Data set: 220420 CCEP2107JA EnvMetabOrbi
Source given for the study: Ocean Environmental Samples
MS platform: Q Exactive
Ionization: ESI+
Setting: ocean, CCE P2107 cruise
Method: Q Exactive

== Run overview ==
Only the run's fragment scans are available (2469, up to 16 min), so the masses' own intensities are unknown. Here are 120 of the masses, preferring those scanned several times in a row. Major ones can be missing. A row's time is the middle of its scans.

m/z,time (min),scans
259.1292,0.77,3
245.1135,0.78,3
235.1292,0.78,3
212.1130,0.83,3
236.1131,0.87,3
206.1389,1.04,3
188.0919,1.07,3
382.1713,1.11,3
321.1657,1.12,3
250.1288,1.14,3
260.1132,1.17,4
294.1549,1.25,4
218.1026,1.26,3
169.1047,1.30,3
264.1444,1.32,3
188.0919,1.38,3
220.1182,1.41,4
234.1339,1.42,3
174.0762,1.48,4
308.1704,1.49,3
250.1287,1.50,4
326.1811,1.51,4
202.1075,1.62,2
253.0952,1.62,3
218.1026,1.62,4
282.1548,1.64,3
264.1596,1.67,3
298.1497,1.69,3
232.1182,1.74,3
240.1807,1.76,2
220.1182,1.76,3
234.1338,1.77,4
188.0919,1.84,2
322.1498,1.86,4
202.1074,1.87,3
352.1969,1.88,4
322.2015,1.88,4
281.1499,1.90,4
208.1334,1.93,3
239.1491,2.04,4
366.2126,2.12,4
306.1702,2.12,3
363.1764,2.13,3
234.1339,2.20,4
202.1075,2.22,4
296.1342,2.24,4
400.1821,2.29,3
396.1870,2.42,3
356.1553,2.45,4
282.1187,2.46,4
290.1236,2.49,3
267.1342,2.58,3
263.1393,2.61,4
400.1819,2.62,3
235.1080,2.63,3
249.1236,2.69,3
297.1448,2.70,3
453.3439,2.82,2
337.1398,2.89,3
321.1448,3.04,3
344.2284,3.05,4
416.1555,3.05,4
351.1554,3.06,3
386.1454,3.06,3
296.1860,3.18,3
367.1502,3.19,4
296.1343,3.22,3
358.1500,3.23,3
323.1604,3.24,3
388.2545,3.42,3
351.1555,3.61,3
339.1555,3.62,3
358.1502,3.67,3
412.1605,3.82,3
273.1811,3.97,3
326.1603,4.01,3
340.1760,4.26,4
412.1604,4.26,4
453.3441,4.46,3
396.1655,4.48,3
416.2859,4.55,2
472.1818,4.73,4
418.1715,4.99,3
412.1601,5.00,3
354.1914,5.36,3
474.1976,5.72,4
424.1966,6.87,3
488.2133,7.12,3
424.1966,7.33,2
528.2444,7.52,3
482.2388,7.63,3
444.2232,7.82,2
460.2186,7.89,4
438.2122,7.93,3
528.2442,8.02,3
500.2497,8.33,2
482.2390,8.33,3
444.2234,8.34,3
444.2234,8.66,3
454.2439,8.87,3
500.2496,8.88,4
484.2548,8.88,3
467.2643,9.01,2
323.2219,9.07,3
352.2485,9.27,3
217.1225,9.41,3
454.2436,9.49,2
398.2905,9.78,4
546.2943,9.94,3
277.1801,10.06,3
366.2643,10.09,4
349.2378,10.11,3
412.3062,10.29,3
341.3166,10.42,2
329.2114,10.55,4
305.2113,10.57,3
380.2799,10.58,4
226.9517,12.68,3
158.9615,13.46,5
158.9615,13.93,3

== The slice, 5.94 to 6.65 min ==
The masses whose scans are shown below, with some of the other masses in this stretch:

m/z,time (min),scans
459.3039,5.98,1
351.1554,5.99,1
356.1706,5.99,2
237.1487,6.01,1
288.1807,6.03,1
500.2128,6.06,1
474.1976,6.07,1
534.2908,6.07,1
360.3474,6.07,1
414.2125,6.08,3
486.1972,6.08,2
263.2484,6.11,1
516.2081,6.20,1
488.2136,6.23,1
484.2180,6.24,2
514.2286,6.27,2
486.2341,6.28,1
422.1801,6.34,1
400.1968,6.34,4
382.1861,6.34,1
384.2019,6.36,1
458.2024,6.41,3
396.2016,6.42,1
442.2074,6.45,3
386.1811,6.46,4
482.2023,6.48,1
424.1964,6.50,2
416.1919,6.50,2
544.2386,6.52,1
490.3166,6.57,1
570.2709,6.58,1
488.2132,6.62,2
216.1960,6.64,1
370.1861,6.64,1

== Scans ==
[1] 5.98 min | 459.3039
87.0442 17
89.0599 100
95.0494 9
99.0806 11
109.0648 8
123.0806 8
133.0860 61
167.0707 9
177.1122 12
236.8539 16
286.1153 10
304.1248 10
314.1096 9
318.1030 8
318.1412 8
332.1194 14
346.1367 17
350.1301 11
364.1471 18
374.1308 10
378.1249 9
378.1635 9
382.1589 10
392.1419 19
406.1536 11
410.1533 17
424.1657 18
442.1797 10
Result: Low-mass fragments fit 167.0707 C9H11O3+, 133.0860 C6H13O3+, 123.0806 C8H11O+, 109.0648 C7H9O+, 99.0806 C6H11O+, 95.0494 C6H7O+, 89.0599 C4H9O2+, 87.0442 C4H7O2+. No formula scored well. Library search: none.

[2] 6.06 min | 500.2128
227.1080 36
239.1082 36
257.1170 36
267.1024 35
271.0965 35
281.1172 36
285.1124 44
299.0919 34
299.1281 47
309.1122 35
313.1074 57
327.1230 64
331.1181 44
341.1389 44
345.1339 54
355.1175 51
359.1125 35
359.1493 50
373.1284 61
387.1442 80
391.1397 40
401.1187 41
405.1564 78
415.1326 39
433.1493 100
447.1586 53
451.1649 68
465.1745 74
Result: C23H34NO11+; most likely C23H30O11 as [M+NH4]+. No structure assigned.

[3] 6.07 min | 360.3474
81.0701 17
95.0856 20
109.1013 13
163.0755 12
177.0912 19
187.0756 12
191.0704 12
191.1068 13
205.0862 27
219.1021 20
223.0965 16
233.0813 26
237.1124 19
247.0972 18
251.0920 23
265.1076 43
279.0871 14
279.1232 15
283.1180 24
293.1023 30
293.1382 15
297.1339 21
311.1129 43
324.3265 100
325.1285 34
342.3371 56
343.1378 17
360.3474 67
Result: The ion is C21H46NO3+. A better scan would help confirm this. Much of the strong signal is not assigned to this ion.

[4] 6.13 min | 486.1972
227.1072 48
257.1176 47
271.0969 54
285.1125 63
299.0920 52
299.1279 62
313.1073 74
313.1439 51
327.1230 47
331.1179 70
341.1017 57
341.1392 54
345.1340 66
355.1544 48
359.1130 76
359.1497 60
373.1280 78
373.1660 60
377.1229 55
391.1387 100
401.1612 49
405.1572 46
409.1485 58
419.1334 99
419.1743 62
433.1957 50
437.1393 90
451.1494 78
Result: Ion formula probably C22H32NO11+.
Peaks: m/z 227.1072 C15H15O2+; m/z 257.1176 C16H17O3+; m/z 313.1439 C19H21O4+; m/z 327.1230 C19H19O5+; m/z 341.1017 C19H17O6+; m/z 341.1392 C20H21O5+; m/z 345.1340 C19H21O6+; m/z 355.1544 C21H23O5+; m/z 359.1130 C19H19O7+; m/z 359.1497 C20H23O6+; m/z 373.1280 C20H21O7+; m/z 373.1660 C21H25O6+; m/z 377.1229 C19H21O8+; m/z 391.1387 C20H23O8+; m/z 419.1334 C21H23O9+; m/z 433.1957 C19H31NO10+•

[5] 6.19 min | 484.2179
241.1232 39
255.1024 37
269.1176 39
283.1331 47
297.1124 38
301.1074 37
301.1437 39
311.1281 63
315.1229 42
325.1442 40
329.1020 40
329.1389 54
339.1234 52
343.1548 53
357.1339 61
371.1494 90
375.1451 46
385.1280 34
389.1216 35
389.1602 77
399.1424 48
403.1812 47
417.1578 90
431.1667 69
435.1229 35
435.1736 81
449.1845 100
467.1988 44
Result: C23H34NO10+; most likely C23H30O10 as [M+NH4]+. No structure assigned.

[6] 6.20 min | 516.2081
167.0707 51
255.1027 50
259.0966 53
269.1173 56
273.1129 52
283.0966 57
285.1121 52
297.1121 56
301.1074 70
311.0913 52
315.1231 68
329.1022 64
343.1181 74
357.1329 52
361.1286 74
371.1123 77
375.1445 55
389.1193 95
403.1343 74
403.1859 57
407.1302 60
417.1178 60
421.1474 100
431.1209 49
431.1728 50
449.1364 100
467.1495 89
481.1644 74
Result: Ion formula probably C23H34NO12+.

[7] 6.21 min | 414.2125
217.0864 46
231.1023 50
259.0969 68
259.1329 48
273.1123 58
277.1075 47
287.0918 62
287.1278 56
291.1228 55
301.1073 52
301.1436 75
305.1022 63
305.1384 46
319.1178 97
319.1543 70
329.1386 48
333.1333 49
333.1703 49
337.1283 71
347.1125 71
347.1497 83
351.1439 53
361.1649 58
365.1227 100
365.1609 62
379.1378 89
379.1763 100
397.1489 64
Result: C20H32NO8+; most likely C20H28O8 as [M+NH4]+. No structure assigned.
Peaks: m/z 217.0864 C13H13O3+; m/z 287.1278 C17H19O4+; m/z 301.1073 C17H17O5+; m/z 301.1436 C18H21O4+; m/z 305.1384 C17H21O5+; m/z 319.1178 C17H19O6+; m/z 319.1543 C18H23O5+; m/z 329.1386 C19H21O5+; m/z 333.1333 C18H21O6+; m/z 333.1703 C19H25O5+; m/z 337.1283 C17H21O7+; m/z 347.1497 C19H23O6+; m/z 351.1439 C18H23O7+; m/z 361.1649 C20H25O6+ (loss of 2 H2O + NH3); m/z 365.1609 C19H25O7+; m/z 379.1763 C20H27O7+ (loss of H2O + NH3)

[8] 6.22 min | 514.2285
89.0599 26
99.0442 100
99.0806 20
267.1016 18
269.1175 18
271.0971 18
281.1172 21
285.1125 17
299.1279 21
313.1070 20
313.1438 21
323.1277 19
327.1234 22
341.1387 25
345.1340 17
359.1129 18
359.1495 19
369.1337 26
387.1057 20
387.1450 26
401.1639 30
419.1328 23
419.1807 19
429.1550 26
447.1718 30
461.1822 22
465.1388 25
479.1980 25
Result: C24H36NO11+; most likely C24H32O11 as [M+NH4]+. No structure assigned.

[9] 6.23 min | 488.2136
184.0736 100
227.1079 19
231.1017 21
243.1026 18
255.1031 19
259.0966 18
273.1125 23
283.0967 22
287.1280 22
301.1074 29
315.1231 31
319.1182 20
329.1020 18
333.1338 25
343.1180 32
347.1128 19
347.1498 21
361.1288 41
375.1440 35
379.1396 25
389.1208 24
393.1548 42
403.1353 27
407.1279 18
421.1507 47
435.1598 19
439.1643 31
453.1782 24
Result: No formula scored well. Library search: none.

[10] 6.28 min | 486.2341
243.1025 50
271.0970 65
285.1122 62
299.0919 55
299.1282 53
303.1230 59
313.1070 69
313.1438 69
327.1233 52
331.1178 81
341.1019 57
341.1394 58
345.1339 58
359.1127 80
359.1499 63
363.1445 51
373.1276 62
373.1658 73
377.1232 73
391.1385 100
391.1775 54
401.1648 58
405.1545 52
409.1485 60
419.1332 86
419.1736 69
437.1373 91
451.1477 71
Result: The ion is C23H36NO10+. Much of the strong signal is not assigned to this ion.

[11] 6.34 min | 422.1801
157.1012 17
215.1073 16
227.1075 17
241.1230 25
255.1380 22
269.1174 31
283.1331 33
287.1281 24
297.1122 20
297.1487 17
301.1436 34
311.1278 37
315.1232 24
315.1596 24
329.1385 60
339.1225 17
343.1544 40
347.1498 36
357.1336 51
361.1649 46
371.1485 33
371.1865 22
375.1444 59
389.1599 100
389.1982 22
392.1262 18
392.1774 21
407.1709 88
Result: Reads as metal adduct ion.

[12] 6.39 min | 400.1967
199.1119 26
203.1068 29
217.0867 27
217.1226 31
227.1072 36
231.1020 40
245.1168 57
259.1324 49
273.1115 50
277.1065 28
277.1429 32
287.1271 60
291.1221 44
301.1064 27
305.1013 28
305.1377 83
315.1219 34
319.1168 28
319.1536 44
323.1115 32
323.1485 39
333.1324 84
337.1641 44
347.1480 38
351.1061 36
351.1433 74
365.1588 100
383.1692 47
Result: C19H30NO8+; most likely C19H26O8 as [M+NH4]+. No structure assigned.

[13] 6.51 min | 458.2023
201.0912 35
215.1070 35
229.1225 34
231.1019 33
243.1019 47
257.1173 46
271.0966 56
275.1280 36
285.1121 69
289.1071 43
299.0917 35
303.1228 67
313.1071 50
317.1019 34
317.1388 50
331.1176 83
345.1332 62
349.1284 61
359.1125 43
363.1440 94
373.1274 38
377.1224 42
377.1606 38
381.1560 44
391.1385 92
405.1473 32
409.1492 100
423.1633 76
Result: C21H32NO10+; most likely C21H28O10 as [M+NH4]+. No structure assigned.
Peaks: m/z 201.0912 C13H13O2+; m/z 215.1070 C14H15O2+; m/z 229.1225 C15H17O2+; m/z 231.1019 C14H15O3+; m/z 243.1019 C15H15O3+; m/z 275.1280 C16H19O4+; m/z 313.1071 C18H17O5+; m/z 317.1388 C18H21O5+; m/z 331.1176 C18H19O6+; m/z 345.1332 C19H21O6+; m/z 349.1284 C18H21O7+; m/z 359.1125 C19H19O7+; m/z 363.1440 C19H23O7+; m/z 377.1606 C20H25O7+; m/z 391.1385 C20H23O8+; m/z 409.1492 C20H25O9+

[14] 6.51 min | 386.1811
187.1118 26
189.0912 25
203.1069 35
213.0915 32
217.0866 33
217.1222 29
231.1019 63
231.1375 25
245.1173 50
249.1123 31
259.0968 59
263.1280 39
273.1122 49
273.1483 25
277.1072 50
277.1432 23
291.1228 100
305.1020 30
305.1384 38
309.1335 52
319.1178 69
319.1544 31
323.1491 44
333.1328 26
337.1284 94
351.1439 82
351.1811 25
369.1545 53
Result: C18H28NO8+; most likely C18H24O8 as [M+NH4]+. No structure assigned.
Peaks: m/z 187.1118 C13H15O+; m/z 189.0912 C12H13O2+; m/z 203.1069 C13H15O2+; m/z 217.1222 C14H17O2+; m/z 231.1375 C15H19O2+; m/z 245.1173 C15H17O3+; m/z 249.1123 C14H17O4+; m/z 259.0968 C15H15O4+; m/z 263.1280 C15H19O4+; m/z 273.1122 C16H17O4+; m/z 273.1483 C17H21O3+; m/z 277.1072 C15H17O5+; m/z 277.1432 C16H21O4+; m/z 291.1228 C16H19O5+; m/z 305.1020 C16H17O6+; m/z 305.1384 C17H21O5+; m/z 309.1335 C16H21O6+ (loss of C2H7NO2); m/z 319.1178 C17H19O6+; m/z 323.1491 C17H23O6+ (loss of CH5NO2); m/z 333.1328 C18H21O6+ (loss of 2 H2O + NH3); m/z 337.1284 C17H21O7+; m/z 351.1439 C18H23O7+ (loss of H2O + NH3); m/z 369.1545 C18H25O8+ (loss of NH3)

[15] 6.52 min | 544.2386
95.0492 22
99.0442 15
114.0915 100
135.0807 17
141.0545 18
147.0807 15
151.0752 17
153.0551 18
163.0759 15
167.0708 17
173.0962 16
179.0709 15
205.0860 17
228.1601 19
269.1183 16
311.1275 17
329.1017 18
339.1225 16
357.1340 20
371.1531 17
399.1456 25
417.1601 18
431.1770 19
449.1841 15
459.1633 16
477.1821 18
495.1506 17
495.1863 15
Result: Low-mass fragments fit 167.0708 C9H11O3+, 153.0551 C8H9O3+, 141.0545 C7H9O3+, 135.0807 C9H11O+, 114.0915 C6H12NO+, 99.0442 C5H7O2+, 95.0492 C6H7O+. No formula scored well. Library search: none.

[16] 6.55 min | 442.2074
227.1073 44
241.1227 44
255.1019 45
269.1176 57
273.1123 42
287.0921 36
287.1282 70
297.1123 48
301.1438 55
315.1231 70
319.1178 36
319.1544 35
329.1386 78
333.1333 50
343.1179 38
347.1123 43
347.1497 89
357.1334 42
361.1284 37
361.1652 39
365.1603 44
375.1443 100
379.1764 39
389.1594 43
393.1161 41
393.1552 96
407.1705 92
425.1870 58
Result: C21H32NO9+; most likely C21H28O9 as [M+NH4]+. No structure assigned.
Peaks: m/z 227.1073 C15H15O2+; m/z 241.1227 C16H17O2+; m/z 297.1123 C18H17O4+; m/z 301.1438 C18H21O4+; m/z 315.1231 C18H19O5+; m/z 319.1544 C18H23O5+; m/z 329.1386 C19H21O5+; m/z 333.1333 C18H21O6+; m/z 343.1179 C19H19O6+; m/z 347.1123 C18H19O7+; m/z 347.1497 C19H23O6+; m/z 357.1334 C20H21O6+; m/z 361.1284 C19H21O7+; m/z 361.1652 C20H25O6+; m/z 365.1603 C19H25O7+ (loss of C2H7NO2); m/z 375.1443 C20H23O7+; m/z 379.1764 C20H27O7+ (loss of CH5NO2); m/z 389.1594 C21H25O7+ (loss of 2 H2O + NH3); m/z 393.1552 C20H25O8+; m/z 407.1705 C21H27O8+ (loss of H2O + NH3)

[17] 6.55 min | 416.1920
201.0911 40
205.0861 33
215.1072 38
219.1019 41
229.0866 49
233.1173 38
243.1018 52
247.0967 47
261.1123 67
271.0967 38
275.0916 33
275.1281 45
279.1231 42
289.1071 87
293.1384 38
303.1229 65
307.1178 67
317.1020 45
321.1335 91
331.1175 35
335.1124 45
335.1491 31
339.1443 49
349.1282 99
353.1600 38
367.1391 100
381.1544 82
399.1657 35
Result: C19H30NO9+; most likely C19H26O9 as [M+NH4]+. No structure assigned.
Peaks: m/z 201.0911 C13H13O2+; m/z 205.0861 C12H13O3+; m/z 215.1072 C14H15O2+; m/z 219.1019 C13H15O3+; m/z 233.1173 C14H17O3+; m/z 271.0967 C16H15O4+; m/z 275.1281 C16H19O4+; m/z 279.1231 C15H19O5+; m/z 289.1071 C16H17O5+; m/z 293.1384 C16H21O5+; m/z 303.1229 C17H19O5+; m/z 307.1178 C16H19O6+; m/z 317.1020 C17H17O6+; m/z 321.1335 C17H21O6+; m/z 331.1175 C18H19O6+; m/z 335.1124 C17H19O7+; m/z 335.1491 C18H23O6+; m/z 339.1443 C17H23O7+ (loss of C2H7NO2); m/z 349.1282 C18H21O7+; m/z 353.1600 C18H25O7+ (loss of CH5NO2); m/z 367.1391 C18H23O8+; m/z 381.1544 C19H25O8+ (loss of H2O + NH3); m/z 399.1657 C19H27O9+ (loss of NH3)

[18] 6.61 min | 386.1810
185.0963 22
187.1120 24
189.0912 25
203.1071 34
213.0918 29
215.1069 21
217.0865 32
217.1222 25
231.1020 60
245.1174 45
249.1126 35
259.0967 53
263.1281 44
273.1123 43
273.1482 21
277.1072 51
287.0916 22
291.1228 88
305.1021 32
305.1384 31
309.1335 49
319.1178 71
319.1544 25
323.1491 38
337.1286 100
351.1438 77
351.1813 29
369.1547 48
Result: C18H28NO8+; most likely C18H24O8 as [M+NH4]+. No structure assigned.
Peaks: m/z 185.0963 C13H13O+; m/z 187.1120 C13H15O+; m/z 189.0912 C12H13O2+; m/z 203.1071 C13H15O2+; m/z 217.1222 C14H17O2+; m/z 245.1174 C15H17O3+; m/z 249.1126 C14H17O4+; m/z 259.0967 C15H15O4+; m/z 263.1281 C15H19O4+; m/z 273.1123 C16H17O4+; m/z 273.1482 C17H21O3+; m/z 277.1072 C15H17O5+; m/z 287.0916 C16H15O5+; m/z 291.1228 C16H19O5+; m/z 305.1021 C16H17O6+; m/z 305.1384 C17H21O5+; m/z 309.1335 C16H21O6+ (loss of C2H7NO2); m/z 319.1178 C17H19O6+; m/z 323.1491 C17H23O6+ (loss of CH5NO2); m/z 337.1286 C17H21O7+; m/z 351.1438 C18H23O7+ (loss of H2O + NH3); m/z 369.1547 C18H25O8+ (loss of NH3)

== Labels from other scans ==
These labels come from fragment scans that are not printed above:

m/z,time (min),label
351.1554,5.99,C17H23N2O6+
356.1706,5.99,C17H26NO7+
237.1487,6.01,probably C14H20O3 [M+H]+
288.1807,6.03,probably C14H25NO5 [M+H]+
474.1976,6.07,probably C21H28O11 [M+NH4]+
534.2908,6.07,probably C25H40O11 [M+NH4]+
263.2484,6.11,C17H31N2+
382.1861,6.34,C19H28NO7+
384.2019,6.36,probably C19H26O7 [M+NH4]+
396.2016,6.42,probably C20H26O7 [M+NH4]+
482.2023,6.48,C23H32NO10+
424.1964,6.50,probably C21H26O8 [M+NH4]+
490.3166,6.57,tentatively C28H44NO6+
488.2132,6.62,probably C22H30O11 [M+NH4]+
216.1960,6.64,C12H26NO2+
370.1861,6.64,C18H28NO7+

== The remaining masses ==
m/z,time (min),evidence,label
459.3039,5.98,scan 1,unknown
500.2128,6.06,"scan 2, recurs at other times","probably C23H30O11 [M+NH4]+ (perhaps background, or a peak's tail)"
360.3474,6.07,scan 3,probably C21H46NO3+ (the spectrum may be mixed)
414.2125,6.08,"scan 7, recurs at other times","probably C20H28O8 [M+NH4]+ (perhaps background, or a peak's tail)"
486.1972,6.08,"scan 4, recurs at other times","tentatively C22H32NO11+ (perhaps background, or a peak's tail)"
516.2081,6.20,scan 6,tentatively C23H34NO12+
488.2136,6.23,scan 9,unknown
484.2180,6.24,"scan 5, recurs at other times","probably C23H30O10 [M+NH4]+ (perhaps background, or a peak's tail)"
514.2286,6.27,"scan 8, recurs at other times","probably C24H32O11 [M+NH4]+ (perhaps background, or a peak's tail)"
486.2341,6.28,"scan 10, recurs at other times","probably C23H36NO10+ (the spectrum may be mixed) (perhaps background, or a peak's tail)"
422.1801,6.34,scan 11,probably a metal adduct ion
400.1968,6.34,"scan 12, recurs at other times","probably C19H26O8 [M+NH4]+ (perhaps background, or a peak's tail)"
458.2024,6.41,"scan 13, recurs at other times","probably C21H28O10 [M+NH4]+ (perhaps background, or a peak's tail)"
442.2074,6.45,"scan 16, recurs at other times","probably C21H28O9 [M+NH4]+ (perhaps background, or a peak's tail)"
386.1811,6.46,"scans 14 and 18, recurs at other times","probably C18H24O8 [M+NH4]+ (perhaps background, or a peak's tail)"
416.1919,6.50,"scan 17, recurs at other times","probably C19H26O9 [M+NH4]+ (perhaps background, or a peak's tail)"
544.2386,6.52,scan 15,unknown
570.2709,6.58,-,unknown